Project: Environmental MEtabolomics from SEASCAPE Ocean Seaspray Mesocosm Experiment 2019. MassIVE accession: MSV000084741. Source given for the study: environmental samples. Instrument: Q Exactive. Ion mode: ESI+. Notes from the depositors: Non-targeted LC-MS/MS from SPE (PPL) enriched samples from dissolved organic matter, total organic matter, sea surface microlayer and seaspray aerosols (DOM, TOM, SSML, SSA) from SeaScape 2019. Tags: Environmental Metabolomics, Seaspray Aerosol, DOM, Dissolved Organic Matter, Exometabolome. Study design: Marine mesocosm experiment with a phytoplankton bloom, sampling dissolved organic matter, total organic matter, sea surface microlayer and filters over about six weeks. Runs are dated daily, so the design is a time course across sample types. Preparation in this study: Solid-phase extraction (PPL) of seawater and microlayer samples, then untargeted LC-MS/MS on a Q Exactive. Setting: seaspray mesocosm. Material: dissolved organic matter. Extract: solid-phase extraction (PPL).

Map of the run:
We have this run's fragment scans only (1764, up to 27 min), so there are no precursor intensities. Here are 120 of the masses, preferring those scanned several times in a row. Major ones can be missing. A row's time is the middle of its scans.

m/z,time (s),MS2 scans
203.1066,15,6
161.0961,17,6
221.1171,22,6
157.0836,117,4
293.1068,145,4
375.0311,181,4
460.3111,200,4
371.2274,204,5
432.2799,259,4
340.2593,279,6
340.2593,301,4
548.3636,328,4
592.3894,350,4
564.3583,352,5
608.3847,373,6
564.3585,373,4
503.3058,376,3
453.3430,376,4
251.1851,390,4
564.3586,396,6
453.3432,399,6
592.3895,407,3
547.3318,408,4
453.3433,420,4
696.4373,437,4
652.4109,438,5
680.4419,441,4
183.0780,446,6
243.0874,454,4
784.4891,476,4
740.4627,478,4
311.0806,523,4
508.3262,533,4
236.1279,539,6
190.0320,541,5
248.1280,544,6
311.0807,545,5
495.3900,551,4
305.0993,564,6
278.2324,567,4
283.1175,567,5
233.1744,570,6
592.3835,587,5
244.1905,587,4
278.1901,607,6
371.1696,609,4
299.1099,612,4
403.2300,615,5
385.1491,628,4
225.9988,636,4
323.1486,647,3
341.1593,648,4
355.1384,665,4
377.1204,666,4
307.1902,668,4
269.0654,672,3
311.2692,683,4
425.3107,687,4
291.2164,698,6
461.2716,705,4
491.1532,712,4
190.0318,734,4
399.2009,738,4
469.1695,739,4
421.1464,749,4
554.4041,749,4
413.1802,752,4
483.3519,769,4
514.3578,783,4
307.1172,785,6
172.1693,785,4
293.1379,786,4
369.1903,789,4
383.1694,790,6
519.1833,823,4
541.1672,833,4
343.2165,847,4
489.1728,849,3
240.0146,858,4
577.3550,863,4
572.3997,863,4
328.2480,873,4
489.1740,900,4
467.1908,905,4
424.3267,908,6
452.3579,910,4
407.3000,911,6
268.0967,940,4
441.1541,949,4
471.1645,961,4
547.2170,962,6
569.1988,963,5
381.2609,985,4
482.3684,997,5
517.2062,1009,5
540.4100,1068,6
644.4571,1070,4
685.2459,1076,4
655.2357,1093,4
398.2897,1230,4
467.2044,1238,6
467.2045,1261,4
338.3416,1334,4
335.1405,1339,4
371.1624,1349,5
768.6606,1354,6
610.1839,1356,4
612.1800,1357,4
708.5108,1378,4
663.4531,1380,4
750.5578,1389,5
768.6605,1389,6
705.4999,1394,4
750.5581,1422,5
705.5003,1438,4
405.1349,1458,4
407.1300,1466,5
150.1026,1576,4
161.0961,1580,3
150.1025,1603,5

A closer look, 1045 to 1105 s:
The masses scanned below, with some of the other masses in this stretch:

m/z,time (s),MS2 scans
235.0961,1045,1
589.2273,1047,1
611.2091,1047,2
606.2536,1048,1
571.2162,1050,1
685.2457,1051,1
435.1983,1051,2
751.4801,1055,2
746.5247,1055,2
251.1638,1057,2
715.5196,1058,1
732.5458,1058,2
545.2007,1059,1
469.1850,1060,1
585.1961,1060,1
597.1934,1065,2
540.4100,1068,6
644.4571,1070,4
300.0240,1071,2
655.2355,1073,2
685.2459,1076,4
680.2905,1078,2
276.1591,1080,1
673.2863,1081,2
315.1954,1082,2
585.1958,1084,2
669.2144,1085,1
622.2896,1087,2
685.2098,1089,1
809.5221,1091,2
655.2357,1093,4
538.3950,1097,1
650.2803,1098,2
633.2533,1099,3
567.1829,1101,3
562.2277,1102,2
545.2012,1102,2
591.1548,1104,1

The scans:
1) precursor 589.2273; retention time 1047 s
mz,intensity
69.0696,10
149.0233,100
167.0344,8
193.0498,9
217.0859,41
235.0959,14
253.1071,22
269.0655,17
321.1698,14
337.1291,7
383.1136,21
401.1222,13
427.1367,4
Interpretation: Ion C30H37O12+, likely [M+H]+ of C30H36O12; structure open. Confidence 0.80.
Peaks: 401.1222 C21H21O8+; 321.1698 C18H25O5+; 269.0655 C12H13O7+; 253.1071 C13H17O5+; 235.0959 C13H15O4+; 217.0859 C13H13O3+; 193.0498 C10H9O4+; 167.0344 C8H7O4+; 149.0233 C8H5O3+; 69.0696 C5H9+

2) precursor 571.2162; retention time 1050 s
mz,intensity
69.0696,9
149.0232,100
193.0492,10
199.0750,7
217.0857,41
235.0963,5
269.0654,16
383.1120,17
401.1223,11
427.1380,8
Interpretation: Elutes with scan 1, and the two masses fit one molecule, C30H36O12, as [M+H]+ there and [M+H-H2O]+ here. The ion is then C30H35O11+.
Peaks: 427.1380 C23H23O8+; 401.1223 C21H21O8+; 383.1120 C21H19O7+; 269.0654 C12H13O7+; 235.0963 C13H15O4+; 217.0857 C13H13O3+; 199.0750 C13H11O2+; 193.0492 C10H9O4+; 149.0232 C8H5O3+; 69.0696 C5H9+

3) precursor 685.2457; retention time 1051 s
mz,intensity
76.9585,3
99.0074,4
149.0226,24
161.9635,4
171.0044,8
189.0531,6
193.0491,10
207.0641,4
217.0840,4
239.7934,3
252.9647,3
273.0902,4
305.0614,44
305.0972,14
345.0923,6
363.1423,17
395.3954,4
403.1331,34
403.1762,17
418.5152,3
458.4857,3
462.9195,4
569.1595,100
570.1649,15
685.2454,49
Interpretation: Tentative composition C33H42NaO14+.

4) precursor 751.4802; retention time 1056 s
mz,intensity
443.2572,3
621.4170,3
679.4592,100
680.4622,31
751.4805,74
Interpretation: Ion C36H72NaO14+, likely [M+Na]+ of C36H72O14; structure open. Confidence 0.88. Class: Organooxygen compounds. This ion alone may not settle the call.
Peaks: 751.4805 precursor; 679.4592 C33H68NaO12+ (loss of C3H4O2)

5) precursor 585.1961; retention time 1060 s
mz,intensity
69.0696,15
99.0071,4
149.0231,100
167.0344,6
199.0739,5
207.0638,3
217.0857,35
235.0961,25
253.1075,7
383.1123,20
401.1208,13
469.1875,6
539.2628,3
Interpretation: Ion C30H33O12+, likely [M+H]+ of C30H32O12; structure open. Confidence 0.84. Class: Carboxylic acids and derivatives.
Peaks: 383.1123 C21H19O7+; 253.1075 C13H17O5+; 235.0961 C13H15O4+; 217.0857 C13H13O3+; 167.0344 C8H7O4+; 149.0231 C8H5O3+; 69.0696 C5H9+

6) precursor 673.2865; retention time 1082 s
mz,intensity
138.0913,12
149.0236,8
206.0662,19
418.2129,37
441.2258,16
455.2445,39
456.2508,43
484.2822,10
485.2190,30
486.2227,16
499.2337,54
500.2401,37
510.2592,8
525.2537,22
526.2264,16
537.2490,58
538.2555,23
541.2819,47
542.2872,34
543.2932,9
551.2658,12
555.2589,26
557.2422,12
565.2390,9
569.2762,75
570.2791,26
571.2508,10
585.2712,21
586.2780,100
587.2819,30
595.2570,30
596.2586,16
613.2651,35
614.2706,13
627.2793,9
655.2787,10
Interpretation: Ion C36H41N4O9+, likely [M+H]+ of C36H40N4O9; structure open. Confidence 0.76.
Peaks: 627.2793 C35H39N4O7+ (loss of CH2O2); 613.2651 C34H37N4O7+ (loss of C2H4O2); 596.2586 C31H38N3O9+ (loss of C5H3N); 586.2780 C35H40NO7+ (loss of CHN3O2); 542.2872 C32H38N4O4+•; 510.2592 C28H36N3O6+; 499.2337 C29H31N4O4+; 486.2227 C25H32N3O7+; 441.2258 C26H33O6+; 418.2129 C25H28N3O3+; 206.0662 C7H12NO6+; 149.0236 C8H5O3+; 138.0913 C8H12NO+

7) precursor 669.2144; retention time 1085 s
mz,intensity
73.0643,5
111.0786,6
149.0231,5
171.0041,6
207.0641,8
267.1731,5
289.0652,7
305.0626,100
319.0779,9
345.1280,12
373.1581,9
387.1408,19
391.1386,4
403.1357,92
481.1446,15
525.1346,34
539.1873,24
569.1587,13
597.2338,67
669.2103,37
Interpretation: Tentative composition C32H38NaO14+. Confidence 0.58.
Peaks: 669.2103 precursor; 539.1873 C27H32NaO10+; 525.1346 C25H26NaO11+; 481.1446 C24H26NaO9+; 403.1357 C19H24NaO8+; 391.1386 C20H23O8+; 387.1408 C19H24NaO7+; 345.1280 C26H17O+; 319.0779 C14H16NaO7+; 305.0626 C13H14NaO7+; 267.1731 C19H23O+; 207.0641 C11H11O4+; 149.0231 C8H5O3+; 111.0786 C5H12NaO+; 73.0643 C4H9O+

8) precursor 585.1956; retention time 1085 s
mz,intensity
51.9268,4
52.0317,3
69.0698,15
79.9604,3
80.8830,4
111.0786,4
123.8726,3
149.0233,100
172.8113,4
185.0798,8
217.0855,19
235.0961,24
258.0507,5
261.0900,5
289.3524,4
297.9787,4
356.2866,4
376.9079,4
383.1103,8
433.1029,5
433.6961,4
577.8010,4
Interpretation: Ion C30H33O12+, likely [M+H]+ of C30H32O12; structure open. Confidence 0.80. Class: Carboxylic acids and derivatives.
Peaks: 261.0900 C18H13O2+; 235.0961 C13H15O4+; 217.0855 C13H13O3+; 185.0798 C9H13O4+; 149.0233 C8H5O3+; 69.0698 C5H9+

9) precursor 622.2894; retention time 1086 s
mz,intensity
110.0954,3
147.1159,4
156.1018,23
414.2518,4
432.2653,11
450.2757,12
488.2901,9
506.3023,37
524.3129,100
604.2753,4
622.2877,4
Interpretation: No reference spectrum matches. No confident formula. Losses from the precursor: H3PO4 to 524.3129. Fragments with one fitting formula: 156.1018 C8H14NO2+.

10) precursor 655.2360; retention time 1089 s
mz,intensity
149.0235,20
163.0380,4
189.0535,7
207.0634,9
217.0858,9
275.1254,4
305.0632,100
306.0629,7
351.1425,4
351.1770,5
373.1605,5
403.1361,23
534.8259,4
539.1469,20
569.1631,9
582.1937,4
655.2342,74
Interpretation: Ion C32H40NaO13+, likely [M+Na]+ of C32H40O13; structure open. Confidence 0.81.
Peaks: 655.2342 precursor; 403.1361 C19H24NaO8+; 373.1605 C19H26NaO6+; 351.1770 C17H28NaO6+; 351.1425 C18H23O7+; 305.0632 C13H14NaO7+; 217.0858 C13H13O3+; 207.0634 C9H12NaO4+; 189.0535 C11H9O3+; 149.0235 C8H5O3+

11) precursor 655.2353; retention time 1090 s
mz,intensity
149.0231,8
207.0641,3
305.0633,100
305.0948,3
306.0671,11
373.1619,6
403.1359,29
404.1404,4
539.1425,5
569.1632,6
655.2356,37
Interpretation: Tentative composition C32H40NaO13+. Confidence 0.69.
Peaks: 655.2356 precursor; 403.1359 C19H24NaO8+; 373.1619 C19H26NaO6+; 305.0633 C13H14NaO7+; 149.0231 C8H5O3+

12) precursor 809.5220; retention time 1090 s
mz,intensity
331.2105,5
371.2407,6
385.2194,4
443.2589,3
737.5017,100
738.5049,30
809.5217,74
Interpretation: Tentative composition C39H78NaO15+. This ion alone may not settle the call. Confidence 0.74.
Peaks: 809.5217 precursor; 371.2407 C18H36NaO6+; 331.2105 C17H31O6+

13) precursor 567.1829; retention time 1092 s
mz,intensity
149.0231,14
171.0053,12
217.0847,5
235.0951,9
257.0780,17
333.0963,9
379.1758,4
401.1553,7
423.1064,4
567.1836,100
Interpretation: Ion C28H32NaO11+, likely [M+Na]+ of C28H32O11; structure open. Confidence 0.83.
Peaks: 567.1836 precursor; 423.1064 C23H19O8+; 401.1553 C20H26NaO7+; 379.1758 C20H27O7+; 333.0963 C17H17O7+; 257.0780 C13H14NaO4+; 217.0847 C13H13O3+; 149.0231 C8H5O3+

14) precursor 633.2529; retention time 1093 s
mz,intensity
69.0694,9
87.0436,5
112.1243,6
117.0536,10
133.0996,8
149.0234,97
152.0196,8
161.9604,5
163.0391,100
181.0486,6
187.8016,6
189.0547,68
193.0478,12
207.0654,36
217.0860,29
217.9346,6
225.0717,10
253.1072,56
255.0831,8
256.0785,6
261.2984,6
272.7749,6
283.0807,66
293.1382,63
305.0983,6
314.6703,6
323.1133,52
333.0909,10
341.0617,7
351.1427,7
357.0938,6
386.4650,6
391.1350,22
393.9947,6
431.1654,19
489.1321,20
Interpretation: Tentative composition C32H41O13+. Confidence 0.65.
Peaks: 351.1427 C18H23O7+; 333.0909 C24H13O2+; 293.1382 C16H21O5+; 283.0807 C13H15O7+; 253.1072 C13H17O5+; 217.0860 C13H13O3+; 207.0654 C11H11O4+; 189.0547 C11H9O3+; 181.0486 C9H9O4+; 163.0391 C9H7O3+; 149.0234 C8H5O3+; 117.0536 C5H9O3+; 87.0436 C4H7O2+; 69.0694 C5H9+

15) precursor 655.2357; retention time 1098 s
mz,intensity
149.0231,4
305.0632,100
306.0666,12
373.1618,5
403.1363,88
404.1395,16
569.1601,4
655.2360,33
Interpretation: Tentative composition C32H40NaO13+. Confidence 0.69.
Peaks: 655.2360 precursor; 403.1363 C19H24NaO8+; 373.1618 C19H26NaO6+; 305.0632 C13H14NaO7+

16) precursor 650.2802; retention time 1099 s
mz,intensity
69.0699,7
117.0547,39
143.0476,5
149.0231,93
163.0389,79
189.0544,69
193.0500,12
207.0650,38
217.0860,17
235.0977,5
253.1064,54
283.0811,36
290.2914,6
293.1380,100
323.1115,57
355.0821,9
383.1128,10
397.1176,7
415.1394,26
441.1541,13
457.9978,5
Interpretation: Elutes with scan 10, and together they fit one molecule, C32H40O13, as [M+Na]+ there and [M+NH4]+ here. The ion is then C32H44NO13+.
Peaks: 441.1541 C24H25O8+; 415.1394 C22H23O8+; 383.1128 C21H19O7+; 323.1115 C16H19O7+; 293.1380 C16H21O5+; 283.0811 C13H15O7+; 253.1064 C13H17O5+; 217.0860 C13H13O3+; 207.0650 C11H11O4+; 193.0500 C10H9O4+; 189.0544 C11H9O3+; 163.0389 C9H7O3+; 149.0231 C8H5O3+; 117.0547 C5H9O3+; 69.0699 C5H9+

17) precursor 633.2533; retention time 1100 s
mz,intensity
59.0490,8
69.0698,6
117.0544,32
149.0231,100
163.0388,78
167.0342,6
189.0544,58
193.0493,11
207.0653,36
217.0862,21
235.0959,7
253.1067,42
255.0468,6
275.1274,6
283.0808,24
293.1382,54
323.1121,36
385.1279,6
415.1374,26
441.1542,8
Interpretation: Tentative composition C32H41O13+. Confidence 0.65.
Peaks: 441.1542 C24H25O8+; 415.1374 C22H23O8+; 385.1279 C21H21O7+; 323.1121 C16H19O7+; 293.1382 C16H21O5+; 283.0808 C13H15O7+; 275.1274 C16H19O4+; 253.1067 C13H17O5+; 235.0959 C13H15O4+; 217.0862 C13H13O3+; 207.0653 C11H11O4+; 193.0493 C10H9O4+; 189.0544 C11H9O3+; 167.0342 C8H7O4+; 163.0388 C9H7O3+; 149.0231 C8H5O3+; 117.0544 C5H9O3+; 69.0698 C5H9+; 59.0490 C3H7O+

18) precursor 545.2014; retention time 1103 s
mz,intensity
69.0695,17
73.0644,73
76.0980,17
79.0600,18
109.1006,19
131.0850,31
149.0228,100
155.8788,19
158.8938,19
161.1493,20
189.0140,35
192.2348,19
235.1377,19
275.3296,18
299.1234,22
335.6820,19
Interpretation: Appears at about the same time as scan 13, and together they fit one molecule, C28H32O11, as [M+Na]+ there and [M+H]+ here. The ion is then C28H33O11+.
Peaks: 149.0228 C8H5O3+; 131.0850 C10H11+; 109.1006 C8H13+; 73.0644 C4H9O+; 69.0695 C5H9+

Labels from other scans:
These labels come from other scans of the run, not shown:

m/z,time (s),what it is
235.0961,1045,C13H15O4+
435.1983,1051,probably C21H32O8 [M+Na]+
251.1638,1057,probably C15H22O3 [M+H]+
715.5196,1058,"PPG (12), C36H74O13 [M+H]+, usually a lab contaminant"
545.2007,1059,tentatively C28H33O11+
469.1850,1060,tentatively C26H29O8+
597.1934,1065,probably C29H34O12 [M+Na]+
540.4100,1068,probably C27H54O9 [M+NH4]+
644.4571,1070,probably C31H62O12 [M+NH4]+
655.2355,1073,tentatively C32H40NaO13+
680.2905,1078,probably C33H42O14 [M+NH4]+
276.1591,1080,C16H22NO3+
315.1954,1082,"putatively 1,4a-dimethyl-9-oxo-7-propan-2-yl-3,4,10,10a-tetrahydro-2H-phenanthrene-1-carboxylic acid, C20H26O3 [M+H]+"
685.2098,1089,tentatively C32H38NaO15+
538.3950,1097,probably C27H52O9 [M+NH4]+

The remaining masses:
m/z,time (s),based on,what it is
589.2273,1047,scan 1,probably C30H36O12 [M+H]+
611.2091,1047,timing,probably [M+Na]+ of the molecule that gives 589.2273 (C30H36O12)
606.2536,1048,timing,probably [M+NH4]+ of the molecule that gives 589.2273 (C30H36O12)
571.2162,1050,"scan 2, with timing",probably [M+H-H2O]+ of the molecule that gives 589.2273 (C30H36O12)
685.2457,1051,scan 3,tentatively C33H42NaO14+
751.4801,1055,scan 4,probably C36H72O14 [M+Na]+
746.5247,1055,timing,probably [M+NH4]+ of the molecule that gives 751.4801 (C36H72O14)
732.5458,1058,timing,"probably [M+NH4]+ of the molecule that gives 715.5196 (PPG (12)), usually a lab contaminant"
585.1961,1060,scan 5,probably C30H32O12 [M+H]+
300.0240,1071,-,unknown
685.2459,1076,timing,probably [M+Na]+ of the molecule that gives 680.2905 (C33H42O14)
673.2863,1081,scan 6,probably C36H40N4O9 [M+H]+
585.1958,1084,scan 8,probably C30H32O12 [M+H]+
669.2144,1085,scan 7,tentatively C32H38NaO14+
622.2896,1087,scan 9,unknown
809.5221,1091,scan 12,tentatively C39H78NaO15+
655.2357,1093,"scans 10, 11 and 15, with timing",probably [M+Na]+ of the molecule that gives 650.2803 (C32H40O13)
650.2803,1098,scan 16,probably C32H40O13 [M+NH4]+
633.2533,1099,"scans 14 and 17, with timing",probably [M+H]+ of the molecule that gives 650.2803 (C32H40O13)
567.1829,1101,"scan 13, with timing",probably [M+Na]+ of the molecule that gives 545.2012 (C28H32O11)
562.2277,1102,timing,probably [M+NH4]+ of the molecule that gives 545.2012 (C28H32O11)
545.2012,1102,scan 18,probably C28H32O11 [M+H]+
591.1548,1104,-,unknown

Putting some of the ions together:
- At 1047 s, 4 masses probably come from one molecule, C30H36O12: 589.2273 [M+H]+, 611.2091 [M+Na]+, 606.2536 [M+NH4]+ and 571.2162 [M+H-H2O]+.
- At 1055 s, 2 masses probably come from one molecule, C36H72O14: 751.4801 [M+Na]+ and 746.5247 [M+NH4]+.
- At 1058 s, 2 masses probably come from one molecule, PPG (12) (C36H74O13), usually a lab contaminant: 715.5196 [M+H]+ and 732.5458 [M+NH4]+.
- At 1078 s, 2 masses probably come from one molecule, C33H42O14: 680.2905 [M+NH4]+ and 685.2459 [M+Na]+.
- At 1098 s, 3 masses probably come from one molecule, C32H40O13: 650.2803 [M+NH4]+, 633.2533 [M+H]+ and 655.2357 [M+Na]+.
- At 1102 s, 3 masses probably come from one molecule, C28H32O11: 545.2012 [M+H]+, 567.1829 [M+Na]+ and 562.2277 [M+NH4]+.